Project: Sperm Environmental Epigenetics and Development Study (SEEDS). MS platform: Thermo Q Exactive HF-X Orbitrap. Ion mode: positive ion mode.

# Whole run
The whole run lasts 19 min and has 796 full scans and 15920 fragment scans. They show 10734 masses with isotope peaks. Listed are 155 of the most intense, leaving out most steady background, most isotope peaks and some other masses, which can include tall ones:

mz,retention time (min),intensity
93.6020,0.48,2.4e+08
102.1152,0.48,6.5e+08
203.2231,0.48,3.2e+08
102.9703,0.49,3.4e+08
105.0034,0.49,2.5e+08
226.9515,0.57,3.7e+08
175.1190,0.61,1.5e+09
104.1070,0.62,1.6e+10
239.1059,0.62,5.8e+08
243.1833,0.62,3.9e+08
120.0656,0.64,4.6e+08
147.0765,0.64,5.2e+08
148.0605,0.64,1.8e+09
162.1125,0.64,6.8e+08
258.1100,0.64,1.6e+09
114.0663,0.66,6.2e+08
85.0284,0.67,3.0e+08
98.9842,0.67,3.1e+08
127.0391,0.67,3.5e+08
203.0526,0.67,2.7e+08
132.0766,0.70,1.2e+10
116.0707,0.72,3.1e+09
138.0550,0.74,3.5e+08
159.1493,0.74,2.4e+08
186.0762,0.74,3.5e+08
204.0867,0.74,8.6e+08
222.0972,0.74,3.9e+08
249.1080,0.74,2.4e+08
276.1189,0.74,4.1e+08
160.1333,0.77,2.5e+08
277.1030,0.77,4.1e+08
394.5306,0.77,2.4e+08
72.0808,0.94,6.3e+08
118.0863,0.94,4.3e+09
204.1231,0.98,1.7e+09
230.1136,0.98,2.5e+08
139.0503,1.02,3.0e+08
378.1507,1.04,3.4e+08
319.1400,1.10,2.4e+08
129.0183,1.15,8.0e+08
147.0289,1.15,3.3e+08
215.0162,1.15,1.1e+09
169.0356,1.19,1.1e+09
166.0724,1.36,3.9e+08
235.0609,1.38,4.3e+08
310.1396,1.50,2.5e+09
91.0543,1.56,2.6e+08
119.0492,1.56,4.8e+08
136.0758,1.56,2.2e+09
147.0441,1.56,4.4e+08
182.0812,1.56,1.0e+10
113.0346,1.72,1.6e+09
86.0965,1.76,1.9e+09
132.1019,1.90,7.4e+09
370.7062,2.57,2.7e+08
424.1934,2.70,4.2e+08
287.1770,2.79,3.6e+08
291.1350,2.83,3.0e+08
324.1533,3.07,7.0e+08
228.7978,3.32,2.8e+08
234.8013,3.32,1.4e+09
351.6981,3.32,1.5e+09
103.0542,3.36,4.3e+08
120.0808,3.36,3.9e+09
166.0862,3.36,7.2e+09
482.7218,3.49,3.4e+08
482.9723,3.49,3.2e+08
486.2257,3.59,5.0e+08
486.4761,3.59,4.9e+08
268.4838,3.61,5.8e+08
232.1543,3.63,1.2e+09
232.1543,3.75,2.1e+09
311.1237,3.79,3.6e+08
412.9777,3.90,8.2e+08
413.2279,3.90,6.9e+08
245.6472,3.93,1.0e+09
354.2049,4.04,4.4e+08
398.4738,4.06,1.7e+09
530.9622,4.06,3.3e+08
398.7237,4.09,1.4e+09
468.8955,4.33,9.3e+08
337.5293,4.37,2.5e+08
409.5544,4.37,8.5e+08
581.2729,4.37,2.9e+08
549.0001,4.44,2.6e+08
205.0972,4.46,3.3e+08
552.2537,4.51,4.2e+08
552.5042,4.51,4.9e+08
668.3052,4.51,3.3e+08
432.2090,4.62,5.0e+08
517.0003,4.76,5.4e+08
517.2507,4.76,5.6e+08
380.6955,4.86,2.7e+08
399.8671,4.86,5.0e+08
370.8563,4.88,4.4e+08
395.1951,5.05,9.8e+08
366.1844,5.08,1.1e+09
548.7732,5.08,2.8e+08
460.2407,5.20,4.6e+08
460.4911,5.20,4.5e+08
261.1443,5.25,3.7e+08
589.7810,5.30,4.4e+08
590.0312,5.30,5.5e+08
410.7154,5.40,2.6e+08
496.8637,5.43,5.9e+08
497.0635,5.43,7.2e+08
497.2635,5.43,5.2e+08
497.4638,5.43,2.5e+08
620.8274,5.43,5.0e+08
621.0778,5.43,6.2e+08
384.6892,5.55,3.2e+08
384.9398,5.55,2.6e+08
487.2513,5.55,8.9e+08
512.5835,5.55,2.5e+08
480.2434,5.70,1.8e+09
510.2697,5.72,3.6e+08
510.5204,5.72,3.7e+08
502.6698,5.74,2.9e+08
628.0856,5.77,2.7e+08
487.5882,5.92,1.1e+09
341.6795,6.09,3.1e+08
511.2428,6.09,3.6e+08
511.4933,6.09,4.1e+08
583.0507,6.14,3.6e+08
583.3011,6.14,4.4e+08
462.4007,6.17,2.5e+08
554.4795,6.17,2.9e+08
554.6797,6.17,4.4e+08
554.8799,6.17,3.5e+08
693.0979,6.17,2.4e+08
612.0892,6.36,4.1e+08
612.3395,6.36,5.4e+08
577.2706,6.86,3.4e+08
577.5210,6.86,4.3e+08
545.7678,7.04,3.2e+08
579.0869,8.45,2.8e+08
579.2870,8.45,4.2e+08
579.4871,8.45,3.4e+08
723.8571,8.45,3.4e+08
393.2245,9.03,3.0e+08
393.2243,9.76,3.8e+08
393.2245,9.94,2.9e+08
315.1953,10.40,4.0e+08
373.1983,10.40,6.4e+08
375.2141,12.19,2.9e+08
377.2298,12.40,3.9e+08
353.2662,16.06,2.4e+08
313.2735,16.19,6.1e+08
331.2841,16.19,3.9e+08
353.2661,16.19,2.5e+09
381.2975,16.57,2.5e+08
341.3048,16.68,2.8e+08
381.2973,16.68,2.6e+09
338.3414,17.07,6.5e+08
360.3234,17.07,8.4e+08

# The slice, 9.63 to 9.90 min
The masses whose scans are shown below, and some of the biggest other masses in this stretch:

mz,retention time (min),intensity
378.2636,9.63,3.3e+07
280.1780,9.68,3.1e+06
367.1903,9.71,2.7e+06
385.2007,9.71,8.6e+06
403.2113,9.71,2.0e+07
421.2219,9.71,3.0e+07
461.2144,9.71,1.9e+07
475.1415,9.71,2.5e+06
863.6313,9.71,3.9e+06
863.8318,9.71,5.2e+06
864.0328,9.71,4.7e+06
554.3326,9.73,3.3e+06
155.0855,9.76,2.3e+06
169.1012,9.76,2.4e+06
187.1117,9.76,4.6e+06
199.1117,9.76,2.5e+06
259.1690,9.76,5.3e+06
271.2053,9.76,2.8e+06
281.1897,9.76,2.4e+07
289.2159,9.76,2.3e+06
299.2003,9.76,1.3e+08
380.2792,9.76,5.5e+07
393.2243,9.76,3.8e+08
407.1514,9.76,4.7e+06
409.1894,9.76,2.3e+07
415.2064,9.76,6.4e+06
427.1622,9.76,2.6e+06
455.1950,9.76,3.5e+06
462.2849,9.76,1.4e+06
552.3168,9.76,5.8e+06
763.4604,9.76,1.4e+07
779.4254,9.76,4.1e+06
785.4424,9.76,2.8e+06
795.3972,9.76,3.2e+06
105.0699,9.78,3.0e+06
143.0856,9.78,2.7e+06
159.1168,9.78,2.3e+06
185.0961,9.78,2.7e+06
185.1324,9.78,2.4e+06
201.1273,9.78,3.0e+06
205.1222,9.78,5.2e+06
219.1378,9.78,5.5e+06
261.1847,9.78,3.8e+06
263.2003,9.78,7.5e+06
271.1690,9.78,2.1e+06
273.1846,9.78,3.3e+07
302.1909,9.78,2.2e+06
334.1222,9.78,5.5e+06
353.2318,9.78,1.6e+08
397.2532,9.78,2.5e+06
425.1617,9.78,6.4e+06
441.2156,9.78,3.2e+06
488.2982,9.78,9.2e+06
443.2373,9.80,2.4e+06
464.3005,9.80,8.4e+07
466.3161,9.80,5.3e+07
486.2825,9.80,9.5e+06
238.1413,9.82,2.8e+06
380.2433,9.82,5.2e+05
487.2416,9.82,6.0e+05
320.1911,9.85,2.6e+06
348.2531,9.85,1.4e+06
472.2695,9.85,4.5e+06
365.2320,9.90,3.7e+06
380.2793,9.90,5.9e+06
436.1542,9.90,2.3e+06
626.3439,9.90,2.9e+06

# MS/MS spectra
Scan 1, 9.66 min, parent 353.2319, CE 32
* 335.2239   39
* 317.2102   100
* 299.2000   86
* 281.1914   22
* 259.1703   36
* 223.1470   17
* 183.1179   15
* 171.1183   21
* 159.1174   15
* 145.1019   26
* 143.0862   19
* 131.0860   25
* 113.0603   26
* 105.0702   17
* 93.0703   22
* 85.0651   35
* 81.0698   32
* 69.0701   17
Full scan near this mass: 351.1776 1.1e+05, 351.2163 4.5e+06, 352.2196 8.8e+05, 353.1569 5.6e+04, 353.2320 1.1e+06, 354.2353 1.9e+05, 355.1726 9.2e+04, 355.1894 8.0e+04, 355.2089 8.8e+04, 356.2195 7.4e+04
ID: Neutral losses: 2 H2O to 317.2102, 3 H2O to 299.2000. Small ions: 159.1174 C12H15+, 143.0862 C11H11+, 131.0860 C10H11+, 113.0603 C6H9O2+, 105.0702 C8H9+, 93.0703 C7H9+, 85.0651 C5H9O+, 81.0698 C6H9+, 69.0701 C5H9+.

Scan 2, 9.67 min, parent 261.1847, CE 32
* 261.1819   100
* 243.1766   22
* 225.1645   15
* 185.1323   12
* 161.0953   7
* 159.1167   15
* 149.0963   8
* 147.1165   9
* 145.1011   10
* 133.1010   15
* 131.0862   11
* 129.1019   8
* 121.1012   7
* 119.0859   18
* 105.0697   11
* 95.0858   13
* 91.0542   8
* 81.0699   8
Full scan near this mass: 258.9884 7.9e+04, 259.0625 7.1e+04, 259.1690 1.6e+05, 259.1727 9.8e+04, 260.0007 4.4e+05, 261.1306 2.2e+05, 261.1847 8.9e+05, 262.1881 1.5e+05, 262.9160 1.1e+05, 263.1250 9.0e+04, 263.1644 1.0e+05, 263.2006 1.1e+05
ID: Neutral losses: 2 H2O to 225.1645. Small ions: 159.1167 C12H15+, 149.0963 C10H13O+, 147.1165 C11H15+, 145.1011 C11H13+, 133.1010 C10H13+, 131.0862 C10H11+, 121.1012 C9H13+, 119.0859 C9H11+, 105.0697 C8H9+, 95.0858 C7H11+, 91.0542 C7H7+, 81.0699 C6H9+. Possible markers: 91.0542 (benzyl or tropylium).

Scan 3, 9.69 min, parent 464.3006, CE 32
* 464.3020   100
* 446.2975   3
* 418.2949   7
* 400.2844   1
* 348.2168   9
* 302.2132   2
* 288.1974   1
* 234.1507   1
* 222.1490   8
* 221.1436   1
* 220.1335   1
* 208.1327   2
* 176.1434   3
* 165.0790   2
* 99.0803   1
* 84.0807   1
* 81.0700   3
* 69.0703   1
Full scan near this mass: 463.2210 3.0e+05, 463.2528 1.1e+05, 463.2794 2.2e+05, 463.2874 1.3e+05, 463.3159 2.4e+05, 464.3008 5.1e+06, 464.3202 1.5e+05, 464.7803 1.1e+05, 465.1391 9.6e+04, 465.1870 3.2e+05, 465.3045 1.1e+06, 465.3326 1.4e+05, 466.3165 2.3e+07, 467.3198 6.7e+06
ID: C26H42NO6+; most likely C26H41NO6 as [M+H]+. No structure assigned. Confidence 0.74.
Peaks:
69.0703 = C5H9+
81.0700 = C6H9+
84.0807 = C5H10N+
99.0803 = C6H11O+
165.0790 = C9H11NO2+•
176.1434 = C12H18N+
208.1327 = C12H18NO2+
220.1335 = C13H18NO2+
222.1490 = C13H20NO2+
348.2168 = C20H30NO4+
400.2844 = C25H38NO3+
418.2949 = C25H40NO4+
464.3020 = C26H42NO6+ precursor

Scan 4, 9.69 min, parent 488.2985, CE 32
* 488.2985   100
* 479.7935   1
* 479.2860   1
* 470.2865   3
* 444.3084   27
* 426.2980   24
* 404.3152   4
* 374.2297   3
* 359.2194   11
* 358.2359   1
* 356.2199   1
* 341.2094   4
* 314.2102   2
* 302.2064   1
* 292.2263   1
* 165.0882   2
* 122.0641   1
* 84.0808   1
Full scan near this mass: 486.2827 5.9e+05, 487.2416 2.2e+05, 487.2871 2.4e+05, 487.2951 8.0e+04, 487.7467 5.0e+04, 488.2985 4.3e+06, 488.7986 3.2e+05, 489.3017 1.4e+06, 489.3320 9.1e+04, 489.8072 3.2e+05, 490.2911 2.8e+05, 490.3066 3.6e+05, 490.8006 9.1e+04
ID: C26H43NNaO6+; most likely C26H43NO6 as [M+Na]+. No structure assigned. Confidence 0.86.
Peaks:
84.0808 = C5H10N+
165.0882 = C8H14NaO2+
314.2102 = C18H29NNaO2+
341.2094 = C20H30NaO3+
359.2194 = C20H32NaO4+
374.2297 = C20H33NNaO4+
426.2980 = C25H41NNaO3+
444.3084 = C25H43NNaO4+
470.2865 = C26H41NNaO5+
488.2985 = C26H43NNaO6+ precursor

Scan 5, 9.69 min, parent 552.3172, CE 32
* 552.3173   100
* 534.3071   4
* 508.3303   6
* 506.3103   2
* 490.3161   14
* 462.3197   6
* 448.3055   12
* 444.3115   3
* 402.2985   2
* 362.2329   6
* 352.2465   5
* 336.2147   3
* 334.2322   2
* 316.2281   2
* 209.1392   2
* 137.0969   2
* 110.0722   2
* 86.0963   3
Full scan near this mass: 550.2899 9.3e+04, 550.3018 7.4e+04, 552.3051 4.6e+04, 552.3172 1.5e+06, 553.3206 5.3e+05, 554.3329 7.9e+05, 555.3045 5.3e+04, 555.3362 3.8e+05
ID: Neutral losses: H2O to 534.3071. Small ions: 86.0963 C5H12N+. Possible markers: 86.0963 (leucine or isoleucine immonium).

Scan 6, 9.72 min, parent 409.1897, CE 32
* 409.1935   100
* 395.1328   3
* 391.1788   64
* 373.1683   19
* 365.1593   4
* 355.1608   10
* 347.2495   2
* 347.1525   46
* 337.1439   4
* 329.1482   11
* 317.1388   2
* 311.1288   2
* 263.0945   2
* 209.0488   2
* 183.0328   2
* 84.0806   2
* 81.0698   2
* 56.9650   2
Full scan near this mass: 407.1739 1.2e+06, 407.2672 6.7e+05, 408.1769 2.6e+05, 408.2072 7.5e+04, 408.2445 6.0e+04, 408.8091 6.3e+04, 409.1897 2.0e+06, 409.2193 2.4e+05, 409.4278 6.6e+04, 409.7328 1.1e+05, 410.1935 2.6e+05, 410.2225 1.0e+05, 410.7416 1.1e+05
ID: Reads as metal adduct ion. Confidence 0.63.

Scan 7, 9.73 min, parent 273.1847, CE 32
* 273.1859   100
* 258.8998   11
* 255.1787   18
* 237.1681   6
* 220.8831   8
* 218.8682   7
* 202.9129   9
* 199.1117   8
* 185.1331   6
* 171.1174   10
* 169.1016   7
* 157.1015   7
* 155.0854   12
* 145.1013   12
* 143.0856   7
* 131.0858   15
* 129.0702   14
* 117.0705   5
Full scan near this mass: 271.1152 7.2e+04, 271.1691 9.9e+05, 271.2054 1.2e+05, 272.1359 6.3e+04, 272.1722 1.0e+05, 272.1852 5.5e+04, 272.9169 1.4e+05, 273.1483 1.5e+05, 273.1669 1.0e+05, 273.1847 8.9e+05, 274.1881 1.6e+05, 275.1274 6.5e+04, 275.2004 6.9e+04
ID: Small ions: 171.1174 C13H15+, 169.1016 C13H13+, 157.1015 C12H13+, 155.0854 C12H11+, 145.1013 C11H13+, 143.0856 C11H11+, 131.0858 C10H11+, 129.0702 C10H9+, 117.0705 C9H9+.

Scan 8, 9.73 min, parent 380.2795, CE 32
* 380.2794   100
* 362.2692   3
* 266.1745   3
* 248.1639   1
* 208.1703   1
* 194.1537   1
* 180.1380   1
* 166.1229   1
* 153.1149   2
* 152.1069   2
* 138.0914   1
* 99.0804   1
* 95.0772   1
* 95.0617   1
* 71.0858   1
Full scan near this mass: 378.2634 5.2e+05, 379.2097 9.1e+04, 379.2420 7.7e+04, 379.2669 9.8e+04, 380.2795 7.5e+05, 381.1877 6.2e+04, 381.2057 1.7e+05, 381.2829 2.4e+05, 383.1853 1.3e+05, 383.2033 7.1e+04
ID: The ion is C22H38NO4+. Confidence 0.99.
Peaks:
71.0858 = C5H11+
99.0804 = C6H11O+
138.0914 = C8H12NO+
152.1069 = C9H14NO+
166.1229 = C10H16NO+
180.1380 = C11H18NO+
194.1537 = C12H20NO+
208.1703 = C13H22NO+
248.1639 = C15H22NO2+
266.1745 = C15H24NO3+
362.2692 = C22H36NO3+
380.2794 = C22H38NO4+ precursor

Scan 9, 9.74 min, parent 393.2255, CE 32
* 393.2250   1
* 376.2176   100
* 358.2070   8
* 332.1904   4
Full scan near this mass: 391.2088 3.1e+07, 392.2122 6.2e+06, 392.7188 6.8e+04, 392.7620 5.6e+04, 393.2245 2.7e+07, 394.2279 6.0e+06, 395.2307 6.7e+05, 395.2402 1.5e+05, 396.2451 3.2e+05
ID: The ion is C20H34NaO6+. This scan alone may not settle the call. Much of the strong signal is not assigned to this ion.

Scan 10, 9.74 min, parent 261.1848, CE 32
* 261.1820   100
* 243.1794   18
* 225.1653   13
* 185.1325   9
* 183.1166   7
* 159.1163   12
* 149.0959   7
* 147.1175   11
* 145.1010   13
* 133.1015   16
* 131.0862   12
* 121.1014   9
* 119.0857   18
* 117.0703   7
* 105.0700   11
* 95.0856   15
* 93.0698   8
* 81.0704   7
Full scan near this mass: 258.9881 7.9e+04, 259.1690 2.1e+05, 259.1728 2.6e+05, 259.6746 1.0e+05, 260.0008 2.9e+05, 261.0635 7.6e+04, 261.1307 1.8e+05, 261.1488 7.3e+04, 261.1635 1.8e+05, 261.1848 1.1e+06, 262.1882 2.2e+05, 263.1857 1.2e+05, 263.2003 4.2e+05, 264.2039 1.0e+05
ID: Small ions: 149.0959 C10H13O+, 147.1175 C11H15+, 145.1010 C11H13+, 133.1015 C10H13+, 131.0862 C10H11+, 121.1014 C9H13+, 119.0857 C9H11+, 117.0703 C9H9+, 105.0700 C8H9+, 95.0856 C7H11+, 93.0698 C7H9+, 81.0704 C6H9+.

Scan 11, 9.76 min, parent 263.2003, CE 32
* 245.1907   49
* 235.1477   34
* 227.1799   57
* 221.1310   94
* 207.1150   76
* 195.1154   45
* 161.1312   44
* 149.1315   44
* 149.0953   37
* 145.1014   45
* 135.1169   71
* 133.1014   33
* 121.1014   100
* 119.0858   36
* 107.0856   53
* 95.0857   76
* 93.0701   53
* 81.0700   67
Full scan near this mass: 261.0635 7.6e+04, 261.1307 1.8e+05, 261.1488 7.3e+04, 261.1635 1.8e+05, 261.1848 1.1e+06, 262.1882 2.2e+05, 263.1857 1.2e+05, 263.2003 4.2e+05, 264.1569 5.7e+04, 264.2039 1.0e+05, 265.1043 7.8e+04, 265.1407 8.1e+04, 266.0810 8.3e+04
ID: Ion formula probably C17H27O2+. Confidence 0.80.
Peaks:
81.0700 = C6H9+
93.0701 = C7H9+
95.0857 = C7H11+
107.0856 = C8H11+
119.0858 = C9H11+
121.1014 = C9H13+
133.1014 = C10H13+
135.1169 = C10H15+
145.1014 = C11H13+
149.0953 = C10H13O+
227.1799 = C17H23+
245.1907 = C17H25O+

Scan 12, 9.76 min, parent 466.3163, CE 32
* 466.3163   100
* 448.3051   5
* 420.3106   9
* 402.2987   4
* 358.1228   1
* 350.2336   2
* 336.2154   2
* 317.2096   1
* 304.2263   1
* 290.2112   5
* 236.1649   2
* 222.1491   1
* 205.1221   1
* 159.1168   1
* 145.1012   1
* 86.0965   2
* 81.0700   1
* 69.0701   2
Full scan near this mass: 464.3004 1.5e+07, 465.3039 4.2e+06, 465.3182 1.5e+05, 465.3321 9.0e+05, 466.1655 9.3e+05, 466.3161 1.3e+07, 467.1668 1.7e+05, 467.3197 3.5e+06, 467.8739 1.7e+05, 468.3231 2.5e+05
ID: Comes out with scan 4, and together they fit one molecule, C26H43NO6, as [M+Na]+ there and [M+H]+ here. That would make the ion C26H44NO6+.
Peaks:
69.0701 = C5H9+
81.0700 = C6H9+
86.0965 = C5H12N+
145.1012 = C11H13+
159.1168 = C12H15+
205.1221 = C13H17O2+
222.1491 = C13H20NO2+
236.1649 = C14H22NO2+
290.2112 = C18H28NO2+
350.2336 = C20H32NO4+
420.3106 = C25H42NO4+
448.3051 = C26H42NO5+
466.3163 = C26H44NO6+ precursor

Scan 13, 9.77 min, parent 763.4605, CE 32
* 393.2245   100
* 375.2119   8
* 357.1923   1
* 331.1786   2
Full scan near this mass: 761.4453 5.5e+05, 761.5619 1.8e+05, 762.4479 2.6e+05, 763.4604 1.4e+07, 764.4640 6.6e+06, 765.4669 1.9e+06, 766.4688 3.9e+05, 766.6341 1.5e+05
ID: Elutes with scan 9, and together they fit one molecule, C20H34O6, as [M+Na]+ there and [2M+Na]+ here. The ion is then C40H68NaO12+.
Peaks:
375.2119 = C29H27+
393.2245 = C20H34NaO6+

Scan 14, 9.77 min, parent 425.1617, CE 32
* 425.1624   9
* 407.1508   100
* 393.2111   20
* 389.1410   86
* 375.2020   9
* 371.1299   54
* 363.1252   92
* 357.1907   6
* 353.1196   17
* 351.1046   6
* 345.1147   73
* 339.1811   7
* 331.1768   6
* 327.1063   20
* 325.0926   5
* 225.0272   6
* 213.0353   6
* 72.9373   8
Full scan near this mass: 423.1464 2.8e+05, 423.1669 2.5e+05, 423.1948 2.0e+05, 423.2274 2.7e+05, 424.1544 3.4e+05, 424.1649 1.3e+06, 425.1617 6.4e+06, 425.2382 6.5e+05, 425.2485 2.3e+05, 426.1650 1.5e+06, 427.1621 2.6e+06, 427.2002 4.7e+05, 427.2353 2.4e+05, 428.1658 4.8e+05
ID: Neutral losses: H2O to 407.1508, 2 H2O to 389.1410, 3 H2O to 371.1299.

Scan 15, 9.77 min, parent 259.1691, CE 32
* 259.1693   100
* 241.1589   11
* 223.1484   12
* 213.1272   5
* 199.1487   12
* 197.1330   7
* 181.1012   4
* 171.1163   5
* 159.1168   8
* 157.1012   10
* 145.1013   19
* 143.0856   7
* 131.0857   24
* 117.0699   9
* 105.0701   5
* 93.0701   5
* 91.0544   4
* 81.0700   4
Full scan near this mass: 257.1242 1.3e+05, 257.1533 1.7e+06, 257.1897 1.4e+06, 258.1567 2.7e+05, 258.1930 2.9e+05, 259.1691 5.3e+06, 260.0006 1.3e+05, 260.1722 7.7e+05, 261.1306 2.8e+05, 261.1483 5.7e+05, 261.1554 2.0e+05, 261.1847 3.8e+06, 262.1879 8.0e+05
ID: The ion is C17H23O2+. Confidence 1.00.
Peaks:
81.0700 = C6H9+
91.0544 = C7H7+
93.0701 = C7H9+
105.0701 = C8H9+
117.0699 = C9H9+
131.0857 = C10H11+
143.0856 = C11H11+
145.1013 = C11H13+
157.1012 = C12H13+
159.1168 = C12H15+
171.1163 = C13H15+
181.1012 = C14H13+
197.1330 = C15H17+
199.1487 = C15H19+
213.1272 = C15H17O+
223.1484 = C17H19+
241.1589 = C17H21O+
259.1693 = C17H23O2+ precursor

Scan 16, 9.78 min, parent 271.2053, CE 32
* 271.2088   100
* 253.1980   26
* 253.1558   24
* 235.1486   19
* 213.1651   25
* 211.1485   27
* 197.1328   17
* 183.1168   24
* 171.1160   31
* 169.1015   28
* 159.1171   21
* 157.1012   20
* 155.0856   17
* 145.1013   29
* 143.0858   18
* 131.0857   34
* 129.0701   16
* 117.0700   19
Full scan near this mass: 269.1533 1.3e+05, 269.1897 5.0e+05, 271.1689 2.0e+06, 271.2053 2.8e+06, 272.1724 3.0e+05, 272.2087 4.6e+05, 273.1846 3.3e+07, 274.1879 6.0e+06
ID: Small ions: 169.1015 C13H13+, 159.1171 C12H15+, 157.1012 C12H13+, 155.0856 C12H11+, 145.1013 C11H13+, 143.0858 C11H11+, 131.0857 C10H11+, 129.0701 C10H9+, 117.0700 C9H9+.

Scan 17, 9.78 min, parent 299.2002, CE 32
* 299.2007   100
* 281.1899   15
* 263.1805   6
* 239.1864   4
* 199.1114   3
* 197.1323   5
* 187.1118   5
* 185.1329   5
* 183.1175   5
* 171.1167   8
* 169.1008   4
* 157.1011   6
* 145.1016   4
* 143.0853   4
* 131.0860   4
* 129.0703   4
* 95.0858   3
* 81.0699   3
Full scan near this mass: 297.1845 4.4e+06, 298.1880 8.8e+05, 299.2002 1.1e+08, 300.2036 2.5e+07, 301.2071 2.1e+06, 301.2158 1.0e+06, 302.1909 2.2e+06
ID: The ion is C20H27O2+. Confidence 1.00.
Peaks:
81.0699 = C6H9+
95.0858 = C7H11+
129.0703 = C10H9+
131.0860 = C10H11+
143.0853 = C11H11+
145.1016 = C11H13+
157.1011 = C12H13+
169.1008 = C13H13+
171.1167 = C13H15+
183.1175 = C14H15+
185.1329 = C14H17+
187.1118 = C13H15O+
197.1323 = C15H17+
199.1114 = C14H15O+
263.1805 = C20H23+
281.1899 = C20H25O+
299.2007 = C20H27O2+ precursor

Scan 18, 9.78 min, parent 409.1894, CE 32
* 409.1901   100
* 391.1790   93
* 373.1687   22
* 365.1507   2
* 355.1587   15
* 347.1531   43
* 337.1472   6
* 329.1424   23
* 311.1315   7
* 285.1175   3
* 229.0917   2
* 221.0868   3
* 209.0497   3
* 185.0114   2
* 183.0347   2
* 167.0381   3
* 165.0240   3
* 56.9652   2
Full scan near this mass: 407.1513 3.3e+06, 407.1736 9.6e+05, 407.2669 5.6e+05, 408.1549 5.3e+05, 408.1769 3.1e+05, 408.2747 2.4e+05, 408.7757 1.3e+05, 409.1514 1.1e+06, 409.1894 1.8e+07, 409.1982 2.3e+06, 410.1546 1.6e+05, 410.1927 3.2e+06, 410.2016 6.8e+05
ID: Reads as metal adduct ion. Confidence 0.63.

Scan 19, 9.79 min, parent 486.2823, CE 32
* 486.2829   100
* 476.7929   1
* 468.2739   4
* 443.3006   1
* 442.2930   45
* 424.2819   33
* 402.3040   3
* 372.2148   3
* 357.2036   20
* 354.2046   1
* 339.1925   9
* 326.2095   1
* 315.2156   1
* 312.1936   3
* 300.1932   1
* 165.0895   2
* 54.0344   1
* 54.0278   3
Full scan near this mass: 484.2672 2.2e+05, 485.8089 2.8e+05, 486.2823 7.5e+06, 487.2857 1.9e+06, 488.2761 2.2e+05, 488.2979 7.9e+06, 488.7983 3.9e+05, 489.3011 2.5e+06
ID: Comes out with scan 3, and the two masses fit one molecule, C26H41NO6, as [M+H]+ there and [M+Na]+ here. So this ion is probably C26H41NNaO6+.
Peaks:
312.1936 = C18H27NNaO2+
339.1925 = C20H28NaO3+
357.2036 = C20H30NaO4+
372.2148 = C20H31NNaO4+
424.2819 = C25H39NNaO3+
442.2930 = C25H41NNaO4+
468.2739 = C26H39NNaO5+
486.2829 = C26H41NNaO6+ precursor

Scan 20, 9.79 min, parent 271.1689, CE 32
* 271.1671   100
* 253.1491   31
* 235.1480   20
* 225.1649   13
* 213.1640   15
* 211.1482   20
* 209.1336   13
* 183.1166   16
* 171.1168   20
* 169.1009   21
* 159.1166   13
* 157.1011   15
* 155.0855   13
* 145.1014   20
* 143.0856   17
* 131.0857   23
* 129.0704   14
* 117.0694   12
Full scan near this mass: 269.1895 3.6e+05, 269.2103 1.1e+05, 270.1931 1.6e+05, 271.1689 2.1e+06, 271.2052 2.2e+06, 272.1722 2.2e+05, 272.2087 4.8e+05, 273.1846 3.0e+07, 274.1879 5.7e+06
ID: Neutral losses: 2 H2O to 235.1480, C2H4O2 to 211.1482. Small ions: 171.1168 C13H15+, 169.1009 C13H13+, 159.1166 C12H15+, 157.1011 C12H13+, 155.0855 C12H11+, 145.1014 C11H13+, 143.0856 C11H11+, 131.0857 C10H11+, 129.0704 C10H9+, 117.0694 C9H9+. The spectrum may be mixed.

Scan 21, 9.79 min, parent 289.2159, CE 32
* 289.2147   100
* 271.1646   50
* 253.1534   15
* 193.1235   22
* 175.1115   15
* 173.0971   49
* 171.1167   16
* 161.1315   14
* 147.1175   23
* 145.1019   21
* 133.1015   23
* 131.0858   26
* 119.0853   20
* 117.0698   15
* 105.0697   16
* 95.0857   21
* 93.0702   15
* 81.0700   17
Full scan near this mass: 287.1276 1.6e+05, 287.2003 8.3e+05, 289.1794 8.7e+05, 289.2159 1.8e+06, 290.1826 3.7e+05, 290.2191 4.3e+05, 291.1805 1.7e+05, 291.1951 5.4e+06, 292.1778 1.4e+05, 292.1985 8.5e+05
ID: Small ions: 171.1167 C13H15+, 147.1175 C11H15+, 145.1019 C11H13+, 133.1015 C10H13+, 131.0858 C10H11+, 119.0853 C9H11+, 117.0698 C9H9+, 105.0697 C8H9+, 95.0857 C7H11+, 93.0702 C7H9+, 81.0700 C6H9+.

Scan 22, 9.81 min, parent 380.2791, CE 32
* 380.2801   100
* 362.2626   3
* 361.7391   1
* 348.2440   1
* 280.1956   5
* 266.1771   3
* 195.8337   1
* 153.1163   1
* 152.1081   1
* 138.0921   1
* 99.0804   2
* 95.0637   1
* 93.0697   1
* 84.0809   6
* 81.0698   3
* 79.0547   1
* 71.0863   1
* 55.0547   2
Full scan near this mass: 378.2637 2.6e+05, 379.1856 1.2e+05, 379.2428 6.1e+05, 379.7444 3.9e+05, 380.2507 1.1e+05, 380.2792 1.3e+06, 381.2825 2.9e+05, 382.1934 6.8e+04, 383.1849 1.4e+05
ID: Ion formula probably C22H38NO4+.

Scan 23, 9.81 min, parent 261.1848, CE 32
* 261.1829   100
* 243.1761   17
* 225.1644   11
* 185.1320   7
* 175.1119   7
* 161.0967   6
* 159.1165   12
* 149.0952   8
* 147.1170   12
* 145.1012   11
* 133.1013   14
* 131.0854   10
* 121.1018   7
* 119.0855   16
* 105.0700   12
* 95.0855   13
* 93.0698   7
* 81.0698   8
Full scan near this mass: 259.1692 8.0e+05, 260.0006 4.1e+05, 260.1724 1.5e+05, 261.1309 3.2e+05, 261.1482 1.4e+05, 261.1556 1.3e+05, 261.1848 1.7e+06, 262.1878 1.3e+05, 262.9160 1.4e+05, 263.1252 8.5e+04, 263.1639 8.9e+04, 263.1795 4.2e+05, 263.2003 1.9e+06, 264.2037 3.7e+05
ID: Neutral losses: 2 H2O to 225.1644. Small ions: 159.1165 C12H15+, 147.1170 C11H15+, 145.1012 C11H13+, 133.1013 C10H13+, 131.0854 C10H11+, 121.1018 C9H13+, 119.0855 C9H11+, 105.0700 C8H9+, 95.0855 C7H11+, 93.0698 C7H9+, 81.0698 C6H9+.

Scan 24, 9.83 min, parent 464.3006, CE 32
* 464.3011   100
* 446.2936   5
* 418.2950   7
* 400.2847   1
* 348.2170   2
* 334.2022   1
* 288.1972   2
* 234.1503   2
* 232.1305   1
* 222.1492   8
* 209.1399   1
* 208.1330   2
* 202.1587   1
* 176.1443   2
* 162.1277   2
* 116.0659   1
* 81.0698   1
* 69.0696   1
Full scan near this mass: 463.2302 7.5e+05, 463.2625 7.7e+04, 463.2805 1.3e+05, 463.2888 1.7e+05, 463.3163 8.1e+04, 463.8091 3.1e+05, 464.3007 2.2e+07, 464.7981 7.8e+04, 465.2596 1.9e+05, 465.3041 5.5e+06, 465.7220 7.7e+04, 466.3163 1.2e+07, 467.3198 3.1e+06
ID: C26H42NO6+; most likely C26H41NO6 as [M+H]+. No structure assigned. Confidence 0.75.
Peaks:
69.0696 = C5H9+
81.0698 = C6H9+
162.1277 = C11H16N+
176.1443 = C12H18N+
202.1587 = C14H20N+
208.1330 = C12H18NO2+
222.1492 = C13H20NO2+
334.2022 = C19H28NO4+
348.2170 = C20H30NO4+
400.2847 = C25H38NO3+
418.2950 = C25H40NO4+
464.3011 = C26H42NO6+ precursor

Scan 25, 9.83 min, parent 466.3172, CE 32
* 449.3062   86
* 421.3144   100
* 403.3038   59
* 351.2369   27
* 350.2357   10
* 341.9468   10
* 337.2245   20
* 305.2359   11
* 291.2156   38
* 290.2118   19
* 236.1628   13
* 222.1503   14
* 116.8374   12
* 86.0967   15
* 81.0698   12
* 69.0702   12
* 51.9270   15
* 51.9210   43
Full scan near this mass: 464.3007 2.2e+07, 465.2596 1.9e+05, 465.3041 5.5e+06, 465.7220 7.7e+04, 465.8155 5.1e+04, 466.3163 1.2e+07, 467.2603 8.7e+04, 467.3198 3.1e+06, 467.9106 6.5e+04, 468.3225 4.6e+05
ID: Elutes with scan 4, and the two masses fit one molecule, C26H43NO6, as [M+Na]+ there and [M+H]+ here. So this ion is probably C26H44NO6+.

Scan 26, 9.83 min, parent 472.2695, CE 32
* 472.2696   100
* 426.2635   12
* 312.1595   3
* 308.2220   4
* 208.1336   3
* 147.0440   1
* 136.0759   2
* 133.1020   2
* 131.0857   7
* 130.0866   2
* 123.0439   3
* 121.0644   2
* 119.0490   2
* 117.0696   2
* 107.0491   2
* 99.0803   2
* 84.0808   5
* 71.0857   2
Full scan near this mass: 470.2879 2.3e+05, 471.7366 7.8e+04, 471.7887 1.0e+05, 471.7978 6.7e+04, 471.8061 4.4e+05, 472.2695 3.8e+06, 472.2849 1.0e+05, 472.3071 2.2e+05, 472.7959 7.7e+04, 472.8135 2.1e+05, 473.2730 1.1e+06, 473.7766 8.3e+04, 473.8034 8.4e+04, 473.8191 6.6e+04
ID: The ion is C27H38NO6+. Confidence 0.99.
Peaks:
71.0857 = C5H11+
84.0808 = C5H10N+
99.0803 = C6H11O+
107.0491 = C7H7O+
117.0696 = C9H9+
119.0490 = C8H7O+
121.0644 = C8H9O+
123.0439 = C7H7O2+
130.0866 = C6H12NO2+
131.0857 = C10H11+
133.1020 = C10H13+
136.0759 = C8H10NO+
147.0440 = C9H7O2+
208.1336 = C12H18NO2+
308.2220 = C18H30NO3+
312.1595 = C19H22NO3+
426.2635 = C26H36NO4+
472.2696 = C27H38NO6+ precursor

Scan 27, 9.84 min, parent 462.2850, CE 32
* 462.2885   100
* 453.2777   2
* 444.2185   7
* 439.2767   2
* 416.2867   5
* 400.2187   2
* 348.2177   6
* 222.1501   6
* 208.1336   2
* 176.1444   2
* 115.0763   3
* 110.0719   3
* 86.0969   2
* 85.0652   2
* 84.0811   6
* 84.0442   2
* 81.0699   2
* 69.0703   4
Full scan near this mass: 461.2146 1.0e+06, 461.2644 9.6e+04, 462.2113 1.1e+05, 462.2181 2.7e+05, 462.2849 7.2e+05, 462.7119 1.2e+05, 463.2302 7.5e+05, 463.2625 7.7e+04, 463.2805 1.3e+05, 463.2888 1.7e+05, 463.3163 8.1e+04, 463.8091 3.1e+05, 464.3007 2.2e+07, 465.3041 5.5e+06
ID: Small ions: 86.0969 C5H12N+, 85.0652 C5H9O+, 84.0811 C5H10N+, 84.0442 C4H6NO+, 81.0699 C6H9+, 69.0703 C5H9+. Possible markers: 86.0969 (leucine or isoleucine immonium), 84.0811 (lysine or pipecolate immonium), 84.0442 (glutamate or glutamine fragment).

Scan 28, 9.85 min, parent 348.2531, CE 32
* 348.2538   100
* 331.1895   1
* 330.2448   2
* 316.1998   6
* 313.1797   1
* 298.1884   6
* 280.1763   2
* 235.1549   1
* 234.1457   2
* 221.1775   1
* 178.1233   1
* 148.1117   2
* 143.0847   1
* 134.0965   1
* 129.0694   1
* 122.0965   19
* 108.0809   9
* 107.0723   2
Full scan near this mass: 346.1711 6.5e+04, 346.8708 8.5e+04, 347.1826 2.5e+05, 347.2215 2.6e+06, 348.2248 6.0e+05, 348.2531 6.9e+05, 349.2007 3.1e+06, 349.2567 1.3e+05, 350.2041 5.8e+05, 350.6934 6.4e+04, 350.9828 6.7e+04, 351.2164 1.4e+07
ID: The ion is C21H34NO3+. Confidence 0.93.
Peaks:
108.0809 = C7H10N+
122.0965 = C8H12N+
129.0694 = C10H9+
134.0965 = C9H12N+
143.0847 = C11H11+
148.1117 = C10H14N+
178.1233 = C11H16NO+
348.2538 = C21H34NO3+ precursor

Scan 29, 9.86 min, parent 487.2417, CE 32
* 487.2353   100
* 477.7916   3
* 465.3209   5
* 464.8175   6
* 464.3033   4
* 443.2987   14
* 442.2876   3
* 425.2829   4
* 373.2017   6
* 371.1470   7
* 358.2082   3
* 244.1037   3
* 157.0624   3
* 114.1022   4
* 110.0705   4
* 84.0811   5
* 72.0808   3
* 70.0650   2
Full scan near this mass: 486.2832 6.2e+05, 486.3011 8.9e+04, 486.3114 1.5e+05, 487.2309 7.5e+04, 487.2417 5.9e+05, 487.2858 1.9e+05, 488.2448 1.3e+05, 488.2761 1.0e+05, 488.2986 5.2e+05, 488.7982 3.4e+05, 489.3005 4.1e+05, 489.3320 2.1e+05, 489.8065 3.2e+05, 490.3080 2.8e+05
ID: Small ions: 114.1022 C5H12N3+, 84.0811 C5H10N+, 72.0808 C4H10N+, 70.0650 C4H8N+. Possible markers: 84.0811 (lysine or pipecolate immonium), 70.0650 (proline immonium).

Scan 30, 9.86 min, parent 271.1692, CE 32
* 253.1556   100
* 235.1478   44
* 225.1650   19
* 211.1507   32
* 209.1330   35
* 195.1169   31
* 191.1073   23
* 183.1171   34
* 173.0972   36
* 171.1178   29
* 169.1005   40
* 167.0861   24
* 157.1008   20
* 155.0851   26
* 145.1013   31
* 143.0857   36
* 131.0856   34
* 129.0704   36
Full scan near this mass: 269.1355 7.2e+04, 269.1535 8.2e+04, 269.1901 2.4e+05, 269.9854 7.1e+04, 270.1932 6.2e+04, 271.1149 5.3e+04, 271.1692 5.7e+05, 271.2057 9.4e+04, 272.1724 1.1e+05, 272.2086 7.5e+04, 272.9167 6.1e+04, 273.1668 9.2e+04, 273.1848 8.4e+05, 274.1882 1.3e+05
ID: Neutral losses: 2 H2O to 235.1478, CH2O2 to 225.1650. Small ions: 167.0861 C13H11+, 157.1008 C12H13+, 155.0851 C12H11+, 145.1013 C11H13+, 143.0857 C11H11+, 131.0856 C10H11+, 129.0704 C10H9+.

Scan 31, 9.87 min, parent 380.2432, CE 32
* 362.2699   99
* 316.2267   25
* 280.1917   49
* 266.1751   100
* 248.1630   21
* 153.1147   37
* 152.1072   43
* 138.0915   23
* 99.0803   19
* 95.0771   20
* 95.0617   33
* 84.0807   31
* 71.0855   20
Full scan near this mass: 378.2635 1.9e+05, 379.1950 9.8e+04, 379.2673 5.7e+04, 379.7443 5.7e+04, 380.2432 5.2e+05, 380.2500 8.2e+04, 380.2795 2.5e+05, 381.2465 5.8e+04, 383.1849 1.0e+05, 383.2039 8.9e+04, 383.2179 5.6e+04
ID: C21H34NO5+; most likely C21H33NO5 as [M+H]+. No structure assigned. This scan alone may not settle the call. Confidence 0.88.
Peaks:
71.0855 = C5H11+
84.0807 = C5H10N+
99.0803 = C6H11O+
138.0915 = C8H12NO+
152.1072 = C9H14NO+
266.1751 = C15H24NO3+
280.1917 = C16H26NO3+
316.2267 = C20H30NO2+

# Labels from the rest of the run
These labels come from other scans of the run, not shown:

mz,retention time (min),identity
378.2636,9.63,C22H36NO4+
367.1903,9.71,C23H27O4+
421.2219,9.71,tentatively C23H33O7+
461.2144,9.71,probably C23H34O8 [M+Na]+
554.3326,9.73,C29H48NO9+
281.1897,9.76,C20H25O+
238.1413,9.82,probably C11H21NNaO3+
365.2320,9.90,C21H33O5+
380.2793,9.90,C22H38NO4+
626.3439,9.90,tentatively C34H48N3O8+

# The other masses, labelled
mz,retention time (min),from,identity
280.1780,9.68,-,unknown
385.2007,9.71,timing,probably [M+H-2H2O]+ of the molecule that gives 421.2219 (tentatively C23H32O7)
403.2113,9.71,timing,probably [M+H-H2O]+ of the molecule that gives 421.2219 (tentatively C23H32O7)
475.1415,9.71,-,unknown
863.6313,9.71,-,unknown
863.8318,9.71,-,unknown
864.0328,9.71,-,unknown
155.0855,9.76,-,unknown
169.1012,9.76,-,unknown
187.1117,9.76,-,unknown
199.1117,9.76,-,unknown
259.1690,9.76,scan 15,C17H23O2+
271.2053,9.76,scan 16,unknown
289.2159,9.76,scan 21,unknown
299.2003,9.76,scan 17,C20H27O2+
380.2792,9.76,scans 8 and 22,C22H38NO4+
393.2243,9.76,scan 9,"probably C20H34NaO6+ (the spectrum may be mixed), which with 415.2064 and 763.4604 fits [M+Na]+ of C20H34O6"
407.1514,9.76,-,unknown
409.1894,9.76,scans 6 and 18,probably a metal adduct ion
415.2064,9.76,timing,probably [M+2Na-H]+ of the molecule that gives 393.2243 (C20H34O6)
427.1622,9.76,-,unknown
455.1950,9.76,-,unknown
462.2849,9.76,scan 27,unknown
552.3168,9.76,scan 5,unknown
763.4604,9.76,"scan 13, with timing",probably [2M+Na]+ of the molecule that gives 393.2243 (C20H34O6)
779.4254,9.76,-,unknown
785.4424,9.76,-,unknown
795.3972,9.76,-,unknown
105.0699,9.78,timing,probably an in-source fragment of the molecule that gives 259.1690 (C17H23O2+)
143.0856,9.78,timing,probably an in-source fragment of the molecule that gives 259.1690 (C17H23O2+)
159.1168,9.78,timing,probably an in-source fragment of the molecule that gives 259.1690 (C17H23O2+)
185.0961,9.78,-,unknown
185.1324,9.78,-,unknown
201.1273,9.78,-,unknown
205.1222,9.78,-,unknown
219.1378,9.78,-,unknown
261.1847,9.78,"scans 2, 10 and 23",unknown
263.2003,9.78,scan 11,tentatively C17H27O2+
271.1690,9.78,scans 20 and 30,unknown
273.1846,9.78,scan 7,unknown
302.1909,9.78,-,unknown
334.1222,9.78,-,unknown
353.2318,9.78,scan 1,unknown
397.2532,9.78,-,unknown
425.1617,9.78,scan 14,unknown
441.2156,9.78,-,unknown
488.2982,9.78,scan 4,probably C26H43NO6 [M+Na]+
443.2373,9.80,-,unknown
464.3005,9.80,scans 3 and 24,probably C26H41NO6 [M+H]+
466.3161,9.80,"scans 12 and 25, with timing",probably [M+H]+ of the molecule that gives 488.2982 (C26H43NO6)
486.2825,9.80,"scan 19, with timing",probably [M+Na]+ of the molecule that gives 464.3005 (C26H41NO6)
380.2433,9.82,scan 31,probably C21H33NO5 [M+H]+
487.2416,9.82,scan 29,unknown
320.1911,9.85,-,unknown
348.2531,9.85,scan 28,C21H34NO3+
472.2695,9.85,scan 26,C27H38NO6+
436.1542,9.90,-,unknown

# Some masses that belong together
- At 9.71 min, 3 masses probably come from one molecule, C23H32O7: 421.2219 [M+H]+, 403.2113 [M+H-H2O]+ and 385.2007 [M+H-2H2O]+.
- At 9.76 min, 3 masses probably come from one molecule, C20H34O6: 393.2243 [M+Na]+, 415.2064 [M+2Na-H]+ and 763.4604 [2M+Na]+.
- At 9.78 min, 2 masses probably come from one molecule, C26H43NO6: 488.2982 [M+Na]+ and 466.3161 [M+H]+.
- At 9.80 min, 2 masses probably come from one molecule, C26H41NO6: 464.3005 [M+H]+ and 486.2825 [M+Na]+.